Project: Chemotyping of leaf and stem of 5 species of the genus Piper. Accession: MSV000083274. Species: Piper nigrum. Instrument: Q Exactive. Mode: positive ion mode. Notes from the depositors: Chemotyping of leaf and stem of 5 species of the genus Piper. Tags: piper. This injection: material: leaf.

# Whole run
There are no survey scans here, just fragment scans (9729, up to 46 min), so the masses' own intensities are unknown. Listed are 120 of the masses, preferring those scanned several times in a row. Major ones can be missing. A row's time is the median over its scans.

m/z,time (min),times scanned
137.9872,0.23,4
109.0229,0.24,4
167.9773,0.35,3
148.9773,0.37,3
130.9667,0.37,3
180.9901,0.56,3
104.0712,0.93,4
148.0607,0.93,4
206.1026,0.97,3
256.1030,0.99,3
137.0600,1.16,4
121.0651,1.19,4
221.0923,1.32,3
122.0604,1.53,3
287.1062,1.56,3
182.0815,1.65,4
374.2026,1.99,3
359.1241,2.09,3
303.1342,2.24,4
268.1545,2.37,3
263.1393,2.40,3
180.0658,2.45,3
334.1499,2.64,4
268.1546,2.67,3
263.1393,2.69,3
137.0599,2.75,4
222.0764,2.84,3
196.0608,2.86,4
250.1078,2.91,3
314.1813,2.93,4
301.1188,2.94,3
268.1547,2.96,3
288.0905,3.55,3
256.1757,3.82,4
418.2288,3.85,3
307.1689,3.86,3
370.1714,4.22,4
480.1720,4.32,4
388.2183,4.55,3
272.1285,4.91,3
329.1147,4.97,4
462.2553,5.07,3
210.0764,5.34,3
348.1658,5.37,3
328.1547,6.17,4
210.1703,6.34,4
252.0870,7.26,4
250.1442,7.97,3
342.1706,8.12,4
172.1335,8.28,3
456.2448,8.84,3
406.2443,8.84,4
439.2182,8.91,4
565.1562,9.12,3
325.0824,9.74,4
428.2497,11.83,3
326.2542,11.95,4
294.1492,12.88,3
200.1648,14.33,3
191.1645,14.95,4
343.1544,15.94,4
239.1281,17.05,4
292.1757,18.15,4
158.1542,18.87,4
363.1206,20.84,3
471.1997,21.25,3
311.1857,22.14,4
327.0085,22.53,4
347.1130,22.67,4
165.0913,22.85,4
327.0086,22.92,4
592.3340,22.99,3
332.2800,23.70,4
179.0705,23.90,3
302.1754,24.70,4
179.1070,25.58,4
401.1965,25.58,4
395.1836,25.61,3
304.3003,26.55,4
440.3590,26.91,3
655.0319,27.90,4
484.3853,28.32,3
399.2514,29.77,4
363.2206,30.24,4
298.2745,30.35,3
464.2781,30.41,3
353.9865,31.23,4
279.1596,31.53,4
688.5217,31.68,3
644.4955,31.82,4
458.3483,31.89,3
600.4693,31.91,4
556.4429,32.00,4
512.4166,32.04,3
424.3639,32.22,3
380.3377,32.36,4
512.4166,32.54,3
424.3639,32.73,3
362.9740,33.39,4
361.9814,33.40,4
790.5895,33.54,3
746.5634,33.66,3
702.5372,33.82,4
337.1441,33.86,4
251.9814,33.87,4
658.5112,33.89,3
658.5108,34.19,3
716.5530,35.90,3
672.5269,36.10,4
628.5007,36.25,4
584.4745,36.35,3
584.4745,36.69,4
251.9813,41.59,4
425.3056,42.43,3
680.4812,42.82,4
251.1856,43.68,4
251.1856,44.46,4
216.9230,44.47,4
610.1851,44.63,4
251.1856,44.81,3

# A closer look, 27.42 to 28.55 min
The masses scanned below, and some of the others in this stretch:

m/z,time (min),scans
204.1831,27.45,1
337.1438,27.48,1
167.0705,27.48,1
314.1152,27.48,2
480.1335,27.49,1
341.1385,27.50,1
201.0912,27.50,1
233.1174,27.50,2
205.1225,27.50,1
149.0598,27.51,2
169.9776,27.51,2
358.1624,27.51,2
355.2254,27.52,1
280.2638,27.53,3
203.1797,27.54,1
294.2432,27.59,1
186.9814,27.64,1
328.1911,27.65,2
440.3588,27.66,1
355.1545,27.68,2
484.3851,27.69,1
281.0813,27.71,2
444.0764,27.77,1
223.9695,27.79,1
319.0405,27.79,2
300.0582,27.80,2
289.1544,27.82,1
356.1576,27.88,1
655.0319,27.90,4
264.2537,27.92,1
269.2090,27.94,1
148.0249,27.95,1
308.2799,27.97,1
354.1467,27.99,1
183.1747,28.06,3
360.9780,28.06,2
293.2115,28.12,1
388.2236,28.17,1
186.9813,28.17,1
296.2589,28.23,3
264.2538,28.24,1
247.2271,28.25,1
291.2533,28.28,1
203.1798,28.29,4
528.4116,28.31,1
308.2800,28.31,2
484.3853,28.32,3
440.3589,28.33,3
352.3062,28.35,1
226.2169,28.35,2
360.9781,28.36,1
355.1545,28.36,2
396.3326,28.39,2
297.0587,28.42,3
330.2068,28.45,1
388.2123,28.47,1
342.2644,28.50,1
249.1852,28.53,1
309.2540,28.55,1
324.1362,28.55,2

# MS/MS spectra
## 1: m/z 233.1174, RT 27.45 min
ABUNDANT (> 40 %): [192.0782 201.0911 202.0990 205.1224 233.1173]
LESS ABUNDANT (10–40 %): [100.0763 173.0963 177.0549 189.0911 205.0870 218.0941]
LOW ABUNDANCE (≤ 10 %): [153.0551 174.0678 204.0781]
Composition C14H17O3+; not identified further.
Peak assignments:
m/z 233.1173 C14H17O3+ (precursor)
m/z 218.0941 C13H14O3+•
m/z 205.1224 C13H17O2+ loss of CO
m/z 205.0870 C12H13O3+ loss of C2H4
m/z 202.0990 C13H14O2+•
m/z 201.0911 C13H13O2+ loss of CH4O
m/z 192.0782 C11H12O3+•
m/z 189.0911 C12H13O2+ loss of C2H4O
m/z 177.0549 C10H9O3+ loss of C4H8
m/z 173.0963 C12H13O+ loss of C2H4O2
m/z 153.0551 C8H9O3+ loss of C6H8

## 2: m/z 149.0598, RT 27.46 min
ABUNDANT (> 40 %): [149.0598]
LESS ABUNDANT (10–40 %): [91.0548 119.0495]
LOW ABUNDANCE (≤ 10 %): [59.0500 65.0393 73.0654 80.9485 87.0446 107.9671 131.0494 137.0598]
Composition C9H9O2+; not identified further.
Peak assignments:
m/z 149.0598 C9H9O2+ (precursor)
m/z 119.0495 C8H7O+ loss of CH2O
m/z 91.0548 C7H7+ loss of C2H2O2

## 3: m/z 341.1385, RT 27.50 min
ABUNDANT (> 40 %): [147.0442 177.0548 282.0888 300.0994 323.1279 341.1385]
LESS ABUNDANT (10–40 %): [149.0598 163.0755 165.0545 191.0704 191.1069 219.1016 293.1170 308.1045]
Composition C20H21O5+; not identified further.
Peak assignments:
m/z 341.1385 C20H21O5+ (precursor)
m/z 323.1279 C20H19O4+ loss of H2O
m/z 308.1045 C19H16O4+•
m/z 300.0994 C17H16O5+•
m/z 293.1170 C19H17O3+ loss of CH4O2
m/z 282.0888 C17H14O4+•
m/z 219.1016 C13H15O3+ loss of C7H6O2
m/z 191.1069 C12H15O2+ loss of C8H6O3
m/z 191.0704 C11H11O3+ loss of C9H10O2
m/z 177.0548 C10H9O3+ loss of C10H12O2
m/z 165.0545 C9H9O3+ loss of C11H12O2
m/z 163.0755 C10H11O2+ loss of C10H10O3
m/z 149.0598 C9H9O2+ loss of C11H12O3
m/z 147.0442 C9H7O2+ loss of C11H14O3

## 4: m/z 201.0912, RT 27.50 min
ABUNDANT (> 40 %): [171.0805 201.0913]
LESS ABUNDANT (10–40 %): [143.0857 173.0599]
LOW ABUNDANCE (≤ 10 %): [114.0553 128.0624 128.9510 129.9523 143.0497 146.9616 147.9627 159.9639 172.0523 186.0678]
Composition C13H13O2+; not identified further.
Peak assignments:
m/z 201.0913 C13H13O2+ (precursor)
m/z 173.0599 C11H9O2+ loss of C2H4
m/z 171.0805 C12H11O+ loss of CH2O
m/z 143.0857 C11H11+ loss of C2H2O2

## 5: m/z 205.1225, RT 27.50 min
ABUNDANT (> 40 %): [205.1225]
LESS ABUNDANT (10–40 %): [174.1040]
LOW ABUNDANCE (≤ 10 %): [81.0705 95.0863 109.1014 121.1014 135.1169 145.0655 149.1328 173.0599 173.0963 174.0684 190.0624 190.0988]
Composition C13H17O2+; not identified further.
Peak assignments:
m/z 205.1225 C13H17O2+ (precursor)
m/z 190.0988 C12H14O2+•
m/z 174.1040 C12H14O+•
m/z 173.0963 C12H13O+ loss of CH4O
m/z 149.1328 C11H17+ loss of C2O2
m/z 145.0655 C10H9O+ loss of C3H8O
m/z 135.1169 C10H15+ loss of C3H2O2
m/z 121.1014 C9H13+ loss of C4H4O2
m/z 109.1014 C8H13+ loss of C5H4O2
m/z 95.0863 C7H11+ loss of C6H6O2
m/z 81.0705 C6H9+ loss of C7H8O2

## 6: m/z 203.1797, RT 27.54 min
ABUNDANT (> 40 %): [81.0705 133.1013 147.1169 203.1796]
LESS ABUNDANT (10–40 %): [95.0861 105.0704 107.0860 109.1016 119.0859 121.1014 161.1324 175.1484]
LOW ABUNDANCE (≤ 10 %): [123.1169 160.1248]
Composition C15H23+; not identified further.
Peak assignments:
m/z 203.1796 C15H23+ (precursor)
m/z 175.1484 C13H19+ loss of C2H4
m/z 161.1324 C12H17+ loss of C3H6
m/z 147.1169 C11H15+ loss of C4H8
m/z 133.1013 C10H13+ loss of C5H10
m/z 123.1169 C9H15+ loss of C6H8
m/z 121.1014 C9H13+ loss of C6H10
m/z 119.0859 C9H11+ loss of C6H12
m/z 109.1016 C8H13+ loss of C7H10
m/z 107.0860 C8H11+ loss of C7H12
m/z 105.0704 C8H9+ loss of C7H14
m/z 95.0861 C7H11+ loss of C8H12
m/z 81.0705 C6H9+ loss of C9H14

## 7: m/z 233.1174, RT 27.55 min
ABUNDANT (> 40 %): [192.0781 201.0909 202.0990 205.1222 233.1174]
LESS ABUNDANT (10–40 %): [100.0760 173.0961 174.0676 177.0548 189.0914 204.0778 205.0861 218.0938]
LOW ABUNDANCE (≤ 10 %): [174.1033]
Composition C14H17O3+; not identified further.
Peak assignments:
m/z 233.1174 C14H17O3+ (precursor)
m/z 218.0938 C13H14O3+•
m/z 205.1222 C13H17O2+ loss of CO
m/z 205.0861 C12H13O3+ loss of C2H4
m/z 204.0778 C12H12O3+•
m/z 202.0990 C13H14O2+•
m/z 201.0909 C13H13O2+ loss of CH4O
m/z 192.0781 C11H12O3+•
m/z 189.0914 C12H13O2+ loss of C2H4O
m/z 177.0548 C10H9O3+ loss of C4H8
m/z 174.0676 C11H10O2+•
m/z 173.0961 C12H13O+ loss of C2H4O2

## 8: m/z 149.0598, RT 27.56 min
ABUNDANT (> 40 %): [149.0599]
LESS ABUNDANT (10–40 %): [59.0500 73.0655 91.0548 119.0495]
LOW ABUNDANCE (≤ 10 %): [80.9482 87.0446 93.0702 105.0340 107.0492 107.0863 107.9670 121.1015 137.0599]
Composition C9H9O2+; not identified further. Possibly formed in the source.
Peak assignments:
m/z 149.0599 C9H9O2+ (precursor)
m/z 119.0495 C8H7O+ loss of CH2O
m/z 107.0492 C7H7O+ loss of C2H2O
m/z 105.0340 C7H5O+ loss of C2H4O
m/z 93.0702 C7H9+ loss of C2O2
m/z 91.0548 C7H7+ loss of C2H2O2

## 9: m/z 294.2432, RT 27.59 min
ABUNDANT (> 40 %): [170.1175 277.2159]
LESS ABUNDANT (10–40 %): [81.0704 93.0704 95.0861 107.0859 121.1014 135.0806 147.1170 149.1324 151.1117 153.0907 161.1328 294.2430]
Composition C18H32NO2+; not identified further.
Peak assignments:
m/z 294.2430 C18H32NO2+ (precursor)
m/z 277.2159 C18H29O2+ loss of NH3
m/z 170.1175 C9H16NO2+ loss of C9H16
m/z 161.1328 C12H17+ loss of C6H15NO2
m/z 153.0907 C9H13O2+ loss of C9H19N
m/z 151.1117 C10H15O+ loss of C8H17NO
m/z 149.1324 C11H17+ loss of C7H15NO2
m/z 147.1170 C11H15+ loss of C7H17NO2
m/z 135.0806 C9H11O+ loss of C9H21NO
m/z 121.1014 C9H13+ loss of C9H19NO2
m/z 107.0859 C8H11+ loss of C10H21NO2
m/z 95.0861 C7H11+ loss of C11H21NO2
m/z 93.0704 C7H9+
m/z 81.0704 C6H9+

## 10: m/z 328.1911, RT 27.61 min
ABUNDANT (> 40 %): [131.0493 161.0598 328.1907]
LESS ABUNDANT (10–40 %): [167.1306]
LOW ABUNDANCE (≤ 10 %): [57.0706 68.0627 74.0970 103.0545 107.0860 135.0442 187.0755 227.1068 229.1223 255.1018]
Composition C20H26NO3+; not identified further. Likely class: Benzodioxoles.
Peak assignments:
m/z 328.1907 C20H26NO3+ (precursor)
m/z 255.1018 C16H15O3+ loss of C4H11N
m/z 229.1223 C15H17O2+ loss of C5H9NO
m/z 227.1068 C15H15O2+ loss of C5H11NO
m/z 187.0755 C12H11O2+ loss of C8H15NO
m/z 161.0598 C10H9O2+ loss of C10H17NO
m/z 135.0442 C8H7O2+ loss of C12H19NO
m/z 131.0493 C9H7O+ loss of C11H19NO2
m/z 107.0860 C8H11+
m/z 103.0545 C8H7+
m/z 57.0706 C4H9+

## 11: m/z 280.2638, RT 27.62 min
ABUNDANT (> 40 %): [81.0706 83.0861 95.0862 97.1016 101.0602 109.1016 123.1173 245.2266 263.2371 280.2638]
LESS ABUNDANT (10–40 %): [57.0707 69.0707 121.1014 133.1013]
Composition C18H34NO+; not identified further.
Peak assignments:
m/z 280.2638 C18H34NO+ (precursor)
m/z 263.2371 C18H31O+ loss of NH3
m/z 245.2266 C18H29+ loss of H2O + NH3
m/z 133.1013 C10H13+
m/z 123.1173 C9H15+ loss of C9H19NO
m/z 121.1014 C9H13+ loss of C9H21NO
m/z 109.1016 C8H13+ loss of C10H21NO
m/z 97.1016 C7H13+ loss of C11H21NO
m/z 95.0862 C7H11+ loss of C11H23NO
m/z 83.0861 C6H11+ loss of C12H23NO
m/z 81.0706 C6H9+ loss of C12H25NO
m/z 69.0707 C5H9+
m/z 57.0707 C4H9+

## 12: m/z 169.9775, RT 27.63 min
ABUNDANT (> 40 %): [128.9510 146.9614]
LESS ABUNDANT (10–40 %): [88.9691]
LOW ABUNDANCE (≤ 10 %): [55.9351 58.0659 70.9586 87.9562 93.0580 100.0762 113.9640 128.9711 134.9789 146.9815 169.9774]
Reads as inorganic or metal-containing ion.

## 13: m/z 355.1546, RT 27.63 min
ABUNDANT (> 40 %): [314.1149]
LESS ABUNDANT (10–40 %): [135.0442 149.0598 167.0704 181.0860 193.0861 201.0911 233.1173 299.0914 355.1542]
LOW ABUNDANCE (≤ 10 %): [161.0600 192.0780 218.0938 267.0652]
Composition C21H23O5+; not identified further.
Peak assignments:
m/z 355.1542 C21H23O5+ (precursor)
m/z 314.1149 C18H18O5+•
m/z 299.0914 C17H15O5+ loss of C4H8
m/z 267.0652 C16H11O4+ loss of C5H12O
m/z 233.1173 C14H17O3+ loss of C7H6O2
m/z 201.0911 C13H13O2+ loss of C8H10O3
m/z 193.0861 C11H13O3+ loss of C10H10O2
m/z 181.0860 C10H13O3+ loss of C11H10O2
m/z 167.0704 C9H11O3+ loss of C12H12O2
m/z 161.0600 C10H9O2+ loss of C11H14O3
m/z 149.0598 C9H9O2+
m/z 135.0442 C8H7O2+

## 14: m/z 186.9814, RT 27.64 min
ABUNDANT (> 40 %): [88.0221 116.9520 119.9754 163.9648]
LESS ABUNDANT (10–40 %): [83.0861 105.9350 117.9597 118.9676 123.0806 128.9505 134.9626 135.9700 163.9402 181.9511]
Reads as inorganic or metal-containing ion.

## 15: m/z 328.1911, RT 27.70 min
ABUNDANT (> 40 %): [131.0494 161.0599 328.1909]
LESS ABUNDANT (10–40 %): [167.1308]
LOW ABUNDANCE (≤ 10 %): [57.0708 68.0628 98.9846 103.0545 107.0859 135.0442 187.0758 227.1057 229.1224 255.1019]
Composition C20H26NO3+; not identified further. Likely class: Benzodioxoles.
Peak assignments:
m/z 328.1909 C20H26NO3+ (precursor)
m/z 255.1019 C16H15O3+ loss of C4H11N
m/z 229.1224 C15H17O2+ loss of C5H9NO
m/z 187.0758 C12H11O2+ loss of C8H15NO
m/z 161.0599 C10H9O2+ loss of C10H17NO
m/z 135.0442 C8H7O2+ loss of C12H19NO
m/z 131.0494 C9H7O+ loss of C11H19NO2
m/z 107.0859 C8H11+
m/z 103.0545 C8H7+
m/z 57.0708 C4H9+

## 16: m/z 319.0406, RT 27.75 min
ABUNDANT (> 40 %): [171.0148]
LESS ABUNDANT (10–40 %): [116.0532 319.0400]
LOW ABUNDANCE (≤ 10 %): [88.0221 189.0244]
Tentative composition C9H16N2NaO5S2+. This ion alone may not settle the call.
Peak assignments:
m/z 319.0400 C9H16N2NaO5S2+ (precursor)
m/z 171.0148 C4H11O3S2+ loss of C5H5N2NaO2
m/z 116.0532 C5H10NS+
m/z 88.0221 C3H6NS+

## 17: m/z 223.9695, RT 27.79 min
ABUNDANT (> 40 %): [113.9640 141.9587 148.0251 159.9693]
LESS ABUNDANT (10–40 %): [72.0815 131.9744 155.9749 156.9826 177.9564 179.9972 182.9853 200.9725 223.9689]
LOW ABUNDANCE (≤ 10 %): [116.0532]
Reads as inorganic or metal-containing ion.

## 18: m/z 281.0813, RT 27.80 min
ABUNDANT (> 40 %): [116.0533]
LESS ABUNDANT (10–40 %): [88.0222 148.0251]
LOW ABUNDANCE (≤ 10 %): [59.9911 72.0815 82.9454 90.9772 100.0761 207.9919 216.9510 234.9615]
[M+H]+ of C10H20N2OS3; a weak lead is S-(diethylcarbamothioylsulfanyl) N,N-diethylcarbamothioate, CCN(CC)C(=O)SSC(=S)N(CC)CC or something close to it.
Chance of each structure for C10H20N2OS3 [M+H]+:
S-(diethylcarbamothioylsulfanyl) N,N-diethylcarbamothioate, CCN(CC)C(=O)SSC(=S)N(CC)CC, p=0.42
not listed, p=0.58
Peak assignments:
m/z 148.0251 C5H10NS2+ loss of C5H11NOS
m/z 116.0533 C5H10NS+ loss of C5H11NOS2
m/z 88.0222 C3H6NS+ loss of C7H15NOS2

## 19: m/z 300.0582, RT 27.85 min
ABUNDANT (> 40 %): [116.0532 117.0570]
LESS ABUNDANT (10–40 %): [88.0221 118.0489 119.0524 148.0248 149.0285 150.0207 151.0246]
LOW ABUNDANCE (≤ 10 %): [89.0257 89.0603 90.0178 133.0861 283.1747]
Fragments with one fitting formula: 89.0603 C4H9O2+.

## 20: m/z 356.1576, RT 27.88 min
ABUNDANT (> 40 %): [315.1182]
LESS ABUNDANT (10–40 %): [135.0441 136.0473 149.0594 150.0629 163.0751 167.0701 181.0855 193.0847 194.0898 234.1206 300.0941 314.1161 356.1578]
Composition C21H23O5+; not identified further. What was isolated is the M+1 isotope of that ion.

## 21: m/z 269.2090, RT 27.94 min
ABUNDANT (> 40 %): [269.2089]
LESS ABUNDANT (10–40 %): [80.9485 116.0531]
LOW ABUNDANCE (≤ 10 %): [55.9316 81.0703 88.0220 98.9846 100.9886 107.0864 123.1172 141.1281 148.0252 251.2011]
Composition C14H30NaO3+; not identified further. This ion alone may not settle the call.

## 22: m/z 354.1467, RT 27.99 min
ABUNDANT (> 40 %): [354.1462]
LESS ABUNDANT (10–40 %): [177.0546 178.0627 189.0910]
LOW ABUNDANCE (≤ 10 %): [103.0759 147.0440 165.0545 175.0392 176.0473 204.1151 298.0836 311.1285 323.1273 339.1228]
Reads as calcium adduct ion (CaC15H26N2O5+).

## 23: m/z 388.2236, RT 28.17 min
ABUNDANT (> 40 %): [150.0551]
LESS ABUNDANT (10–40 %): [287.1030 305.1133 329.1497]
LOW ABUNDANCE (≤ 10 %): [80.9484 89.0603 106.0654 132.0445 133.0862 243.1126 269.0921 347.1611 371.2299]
Tentative composition C21H30N3O4+.
Peak assignments:
m/z 329.1497 C18H21N2O4+ loss of C3H9N
m/z 287.1030 C15H15N2O4+ loss of C6H15N
m/z 243.1126 C14H15N2O2+ loss of C7H15NO2
m/z 150.0551 C8H8NO2+
m/z 132.0445 C8H6NO+
m/z 106.0654 C7H8N+

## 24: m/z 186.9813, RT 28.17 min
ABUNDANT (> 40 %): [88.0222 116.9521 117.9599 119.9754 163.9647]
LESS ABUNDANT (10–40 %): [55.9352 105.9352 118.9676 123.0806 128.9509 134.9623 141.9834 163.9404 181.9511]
Reads as inorganic or metal-containing ion.

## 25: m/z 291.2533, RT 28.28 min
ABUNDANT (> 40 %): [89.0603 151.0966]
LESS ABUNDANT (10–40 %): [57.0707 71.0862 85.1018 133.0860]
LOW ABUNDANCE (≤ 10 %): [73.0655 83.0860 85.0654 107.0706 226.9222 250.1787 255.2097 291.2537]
Likely 2-[2-(2-decoxyethoxy)ethoxy]ethanol, CCCCCCCCCCOCCOCCOCCO or a close isomer (C16H34O4, [M+H]+). Likely class: Organooxygen compounds.
Peak assignments:
m/z 291.2537 C16H35O4+ (precursor)
m/z 151.0966 C6H15O4+ loss of C10H20
m/z 107.0706 C4H11O3+ loss of C12H24O
m/z 85.1018 C6H13+
m/z 71.0862 C5H11+
m/z 57.0707 C4H9+

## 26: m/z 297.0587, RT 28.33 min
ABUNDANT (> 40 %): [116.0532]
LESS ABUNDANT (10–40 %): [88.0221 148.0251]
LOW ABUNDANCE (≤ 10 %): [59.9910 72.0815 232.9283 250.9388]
Disulfiram, C10H20N2S4, [M+H]+, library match (level 2). SMILES CCN(CC)C(=S)SSC(=S)N(CC)CC. (Organic nitrogen compounds > Organonitrogen compounds)

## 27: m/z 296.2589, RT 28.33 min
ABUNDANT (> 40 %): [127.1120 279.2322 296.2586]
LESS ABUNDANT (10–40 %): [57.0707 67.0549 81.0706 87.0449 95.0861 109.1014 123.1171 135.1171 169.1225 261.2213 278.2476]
Composition C18H34NO2+; not identified further.
Peak assignments:
m/z 296.2586 C18H34NO2+ (precursor)
m/z 279.2322 C18H31O2+ loss of NH3
m/z 278.2476 C18H32NO+ loss of H2O
m/z 261.2213 C18H29O+ loss of H2O + NH3
m/z 169.1225 C10H17O2+ loss of C8H17N
m/z 135.1171 C10H15+ loss of C8H19NO2
m/z 127.1120 C8H15O+ loss of C10H19NO
m/z 123.1171 C9H15+ loss of C9H19NO2
m/z 109.1014 C8H13+ loss of C10H21NO2
m/z 95.0861 C7H11+
m/z 87.0449 C4H7O2+
m/z 81.0706 C6H9+
m/z 67.0549 C5H7+
m/z 57.0707 C4H9+

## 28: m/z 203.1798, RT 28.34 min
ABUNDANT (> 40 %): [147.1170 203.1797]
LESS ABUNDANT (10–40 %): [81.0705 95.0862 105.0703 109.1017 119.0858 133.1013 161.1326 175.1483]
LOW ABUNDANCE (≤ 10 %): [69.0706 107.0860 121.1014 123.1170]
Composition C15H23+; not identified further.
Peak assignments:
m/z 203.1797 C15H23+ (precursor)
m/z 175.1483 C13H19+ loss of C2H4
m/z 161.1326 C12H17+ loss of C3H6
m/z 147.1170 C11H15+ loss of C4H8
m/z 133.1013 C10H13+ loss of C5H10
m/z 123.1170 C9H15+ loss of C6H8
m/z 121.1014 C9H13+ loss of C6H10
m/z 119.0858 C9H11+ loss of C6H12
m/z 109.1017 C8H13+ loss of C7H10
m/z 107.0860 C8H11+ loss of C7H12
m/z 105.0703 C8H9+ loss of C7H14
m/z 95.0862 C7H11+ loss of C8H12
m/z 81.0705 C6H9+ loss of C9H14
m/z 69.0706 C5H9+ loss of C10H14

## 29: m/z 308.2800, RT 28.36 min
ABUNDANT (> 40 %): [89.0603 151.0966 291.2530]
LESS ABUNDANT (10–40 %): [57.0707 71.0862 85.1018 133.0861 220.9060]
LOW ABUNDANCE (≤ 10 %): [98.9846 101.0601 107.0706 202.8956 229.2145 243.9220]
Elutes with scan 25, and together they fit one molecule, C16H34O4, as [M+H]+ there and [M+NH4]+ here. The ion is then C16H38NO4+.
Chance of each structure for C16H34O4 [M+NH4]+:
2-[2-(2-decoxyethoxy)ethoxy]ethanol, CCCCCCCCCCOCCOCCOCCO, p=0.49
2-[2-[2-(8-methylnonoxy)ethoxy]ethoxy]ethanol, CC(C)CCCCCCCOCCOCCOCCO, p=0.14
2-[2-[2-(3-methylnonoxy)ethoxy]ethoxy]ethanol, CCCCCCC(C)CCOCCOCCOCCO, p=0.06
2-[2-[2-(7-methylnonoxy)ethoxy]ethoxy]ethanol, CCC(C)CCCCCCOCCOCCOCCO, p=0.04
not listed, p=0.27
Peak assignments:
m/z 291.2530 C16H35O4+ loss of NH3
m/z 151.0966 C6H15O4+ loss of C10H23N
m/z 107.0706 C4H11O3+
m/z 85.1018 C6H13+
m/z 71.0862 C5H11+
m/z 57.0707 C4H9+

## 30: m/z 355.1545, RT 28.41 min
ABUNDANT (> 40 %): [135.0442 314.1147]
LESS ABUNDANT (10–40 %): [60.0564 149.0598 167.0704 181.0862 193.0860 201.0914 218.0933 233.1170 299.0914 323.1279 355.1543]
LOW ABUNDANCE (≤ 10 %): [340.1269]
Composition C21H23O5+; not identified further.
Peak assignments:
m/z 355.1543 C21H23O5+ (precursor)
m/z 323.1279 C20H19O4+ loss of CH4O
m/z 314.1147 C18H18O5+•
m/z 299.0914 C17H15O5+ loss of C4H8
m/z 233.1170 C14H17O3+ loss of C7H6O2
m/z 218.0933 C13H14O3+•
m/z 201.0914 C13H13O2+ loss of C8H10O3
m/z 193.0860 C11H13O3+ loss of C10H10O2
m/z 181.0862 C10H13O3+ loss of C11H10O2
m/z 167.0704 C9H11O3+ loss of C12H12O2
m/z 149.0598 C9H9O2+
m/z 135.0442 C8H7O2+

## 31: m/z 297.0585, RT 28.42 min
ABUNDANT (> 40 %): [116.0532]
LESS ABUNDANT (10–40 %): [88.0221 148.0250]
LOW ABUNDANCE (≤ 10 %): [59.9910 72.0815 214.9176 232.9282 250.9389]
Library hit: Disulfiram; C10H20N2S4; [M+H]+; S(SC(=S)N(CC)CC)C(=S)N(CC)CC. Belongs to Organonitrogen compounds.

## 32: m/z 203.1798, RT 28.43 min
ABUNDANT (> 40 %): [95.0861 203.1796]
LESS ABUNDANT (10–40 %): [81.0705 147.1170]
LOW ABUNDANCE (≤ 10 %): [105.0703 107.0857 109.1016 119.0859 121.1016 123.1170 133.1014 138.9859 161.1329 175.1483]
Composition C15H23+; not identified further.
Peak assignments:
m/z 203.1796 C15H23+ (precursor)
m/z 161.1329 C12H17+ loss of C3H6
m/z 147.1170 C11H15+ loss of C4H8
m/z 133.1014 C10H13+ loss of C5H10
m/z 121.1016 C9H13+ loss of C6H10
m/z 119.0859 C9H11+ loss of C6H12
m/z 109.1016 C8H13+ loss of C7H10
m/z 107.0857 C8H11+ loss of C7H12
m/z 105.0703 C8H9+ loss of C7H14
m/z 95.0861 C7H11+ loss of C8H12
m/z 81.0705 C6H9+ loss of C9H14

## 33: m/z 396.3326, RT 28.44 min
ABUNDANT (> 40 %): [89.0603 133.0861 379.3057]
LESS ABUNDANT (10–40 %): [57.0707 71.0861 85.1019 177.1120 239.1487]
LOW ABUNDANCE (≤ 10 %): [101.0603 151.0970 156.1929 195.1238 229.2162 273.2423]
Likely formula C20H42O6 ([M+NH4]+, ion C20H46NO6+). Likely class: Organooxygen compounds.
Chance of each structure for C20H42O6 [M+NH4]+:
2-[2-[2-[2-(2-decoxyethoxy)ethoxy]ethoxy]ethoxy]ethanol, CCCCCCCCCCOCCOCCOCCOCCOCCO, p=0.52
CCCCC(C)CCCCOCCOCCOCCOCCOCCO, p=0.06
CCCCCCC(C)CCOCCOCCOCCOCCOCCO, p=0.05
CC(C)CCCCCCCOCCOCCOCCOCCOCCO, p=0.04
CCCCCC(C)CCCOCCOCCOCCOCCOCCO, p=0.04
not listed, p=0.29
Peak assignments:
m/z 379.3057 C20H43O6+ loss of NH3
m/z 239.1487 C10H23O6+ loss of C10H23N
m/z 195.1238 C8H19O5+
m/z 177.1120 C8H17O4+
m/z 133.0861 C6H13O3+
m/z 89.0603 C4H9O2+
m/z 85.1019 C6H13+
m/z 71.0861 C5H11+
m/z 57.0707 C4H9+

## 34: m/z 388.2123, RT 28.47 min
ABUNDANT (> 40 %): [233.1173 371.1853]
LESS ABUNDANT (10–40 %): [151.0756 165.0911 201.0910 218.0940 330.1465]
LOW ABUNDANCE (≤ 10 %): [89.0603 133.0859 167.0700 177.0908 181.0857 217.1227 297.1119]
Tentative composition C22H30NO5+.
Peak assignments:
m/z 371.1853 C22H27O5+ loss of NH3
m/z 330.1465 C19H22O5+•
m/z 233.1173 C14H17O3+ loss of C8H13NO2
m/z 218.0940 C13H14O3+•
m/z 217.1227 C14H17O2+ loss of C8H13NO3
m/z 201.0910 C13H13O2+ loss of C9H17NO3
m/z 181.0857 C10H13O3+
m/z 177.0908 C11H13O2+
m/z 167.0700 C9H11O3+
m/z 165.0911 C10H13O2+
m/z 151.0756 C9H11O2+

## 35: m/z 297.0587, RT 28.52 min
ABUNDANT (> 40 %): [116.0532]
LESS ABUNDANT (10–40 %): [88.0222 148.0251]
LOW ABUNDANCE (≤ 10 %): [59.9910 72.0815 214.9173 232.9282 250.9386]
Disulfiram, C10H20N2S4, [M+H]+, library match (level 2). SMILES CCN(CC)C(=S)SSC(=S)N(CC)CC. Compound class: Organic nitrogen compounds / Organonitrogen compounds.

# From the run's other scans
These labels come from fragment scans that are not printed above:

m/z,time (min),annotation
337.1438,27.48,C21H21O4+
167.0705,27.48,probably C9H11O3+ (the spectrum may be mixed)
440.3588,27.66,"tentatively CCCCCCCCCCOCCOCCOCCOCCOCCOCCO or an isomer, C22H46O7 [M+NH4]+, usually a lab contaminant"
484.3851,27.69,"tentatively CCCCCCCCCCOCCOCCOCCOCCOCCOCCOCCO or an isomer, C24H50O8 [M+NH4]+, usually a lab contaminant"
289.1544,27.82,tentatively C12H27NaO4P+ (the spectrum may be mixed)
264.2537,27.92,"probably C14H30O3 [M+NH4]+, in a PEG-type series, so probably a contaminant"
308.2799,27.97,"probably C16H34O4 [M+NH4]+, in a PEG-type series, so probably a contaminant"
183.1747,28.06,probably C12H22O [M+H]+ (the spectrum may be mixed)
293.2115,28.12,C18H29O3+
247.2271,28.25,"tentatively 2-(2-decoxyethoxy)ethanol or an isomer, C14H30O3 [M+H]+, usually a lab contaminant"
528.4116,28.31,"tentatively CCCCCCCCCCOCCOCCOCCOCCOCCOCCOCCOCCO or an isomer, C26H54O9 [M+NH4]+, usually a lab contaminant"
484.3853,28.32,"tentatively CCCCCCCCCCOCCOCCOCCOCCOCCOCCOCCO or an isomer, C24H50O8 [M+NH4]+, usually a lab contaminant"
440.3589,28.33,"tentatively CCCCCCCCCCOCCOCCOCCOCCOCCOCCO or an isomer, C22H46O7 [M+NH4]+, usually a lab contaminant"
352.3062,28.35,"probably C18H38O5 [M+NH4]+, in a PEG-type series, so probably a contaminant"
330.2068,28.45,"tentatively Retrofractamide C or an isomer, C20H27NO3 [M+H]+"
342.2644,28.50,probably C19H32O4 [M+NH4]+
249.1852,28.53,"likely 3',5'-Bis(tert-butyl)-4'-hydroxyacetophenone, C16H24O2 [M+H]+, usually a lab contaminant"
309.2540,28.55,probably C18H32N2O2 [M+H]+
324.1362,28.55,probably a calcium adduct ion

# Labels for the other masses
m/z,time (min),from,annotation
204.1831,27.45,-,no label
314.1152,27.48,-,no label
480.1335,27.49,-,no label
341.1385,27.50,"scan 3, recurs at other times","C20H21O5+ (perhaps background, or a peak's tail)"
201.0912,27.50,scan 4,C13H13O2+
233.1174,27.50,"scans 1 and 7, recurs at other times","C14H17O3+ (perhaps background, or a peak's tail)"
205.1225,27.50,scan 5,C13H17O2+
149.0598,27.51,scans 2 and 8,C9H9O2+
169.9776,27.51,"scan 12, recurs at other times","probably an inorganic or metal-containing ion (perhaps background, or a peak's tail)"
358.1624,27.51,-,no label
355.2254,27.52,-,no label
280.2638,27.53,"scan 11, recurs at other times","C18H34NO+ (perhaps background, or a peak's tail)"
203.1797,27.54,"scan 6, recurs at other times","C15H23+ (perhaps background, or a peak's tail)"
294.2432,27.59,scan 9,C18H32NO2+
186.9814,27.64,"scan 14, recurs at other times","probably an inorganic or metal-containing ion (perhaps background, or a peak's tail)"
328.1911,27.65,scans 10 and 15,C20H26NO3+
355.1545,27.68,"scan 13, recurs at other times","C21H23O5+ (perhaps background, or a peak's tail)"
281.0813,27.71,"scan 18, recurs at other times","tentatively S-(diethylcarbamothioylsulfanyl) N,N-diethylcarbamothioate or an isomer, C10H20N2OS3 [M+H]+, usually a lab contaminant (perhaps background, or a peak's tail)"
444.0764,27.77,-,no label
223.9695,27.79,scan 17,probably an inorganic or metal-containing ion
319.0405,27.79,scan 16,tentatively C9H16N2NaO5S2+
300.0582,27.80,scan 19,no label
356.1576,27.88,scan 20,perhaps an isotope peak of C21H23O5+
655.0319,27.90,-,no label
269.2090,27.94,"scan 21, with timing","probably [M+Na]+ of the molecule that gives 264.2537 (C14H30O3), in a PEG-type series, so probably a contaminant"
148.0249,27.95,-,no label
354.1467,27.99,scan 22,probably a calcium adduct ion
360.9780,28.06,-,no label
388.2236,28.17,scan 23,tentatively C21H30N3O4+
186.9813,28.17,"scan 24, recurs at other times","probably an inorganic or metal-containing ion (perhaps background, or a peak's tail)"
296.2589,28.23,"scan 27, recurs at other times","C18H34NO2+ (perhaps background, or a peak's tail)"
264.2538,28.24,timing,"probably [M+NH4]+ of the molecule that gives 247.2271 (tentatively 2-(2-decoxyethoxy)ethanol or an isomer), usually a lab contaminant"
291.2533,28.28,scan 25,"likely 2-[2-(2-decoxyethoxy)ethoxy]ethanol or an isomer, C16H34O4 [M+H]+, usually a lab contaminant"
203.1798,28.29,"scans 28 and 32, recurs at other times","C15H23+ (perhaps background, or a peak's tail)"
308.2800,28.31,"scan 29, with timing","probably [M+NH4]+ of the molecule that gives 291.2533 (likely 2-[2-(2-decoxyethoxy)ethoxy]ethanol or an isomer), usually a lab contaminant"
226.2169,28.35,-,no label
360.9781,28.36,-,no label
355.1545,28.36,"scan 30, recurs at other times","C21H23O5+ (perhaps background, or a peak's tail)"
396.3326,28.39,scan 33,"probably C20H42O6 [M+NH4]+, in a PEG-type series, so probably a contaminant"
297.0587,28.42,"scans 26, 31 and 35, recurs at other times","putatively Disulfiram, C10H20N2S4 [M+H]+ (perhaps background, or a peak's tail)"
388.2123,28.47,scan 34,tentatively C22H30NO5+

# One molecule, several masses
- At 27.92 min, 2 masses probably come from one molecule, C14H30O3, in a PEG-type series, so probably a contaminant: 264.2537 [M+NH4]+ and 269.2090 [M+Na]+.
- At 28.25 min, 2 masses probably come from one molecule, tentatively 2-(2-decoxyethoxy)ethanol or an isomer (C14H30O3), usually a lab contaminant: 247.2271 [M+H]+ and 264.2538 [M+NH4]+.
- At 28.28 min, 2 masses probably come from one molecule, likely 2-[2-(2-decoxyethoxy)ethoxy]ethanol or an isomer (C16H34O4), usually a lab contaminant: 291.2533 [M+H]+ and 308.2800 [M+NH4]+.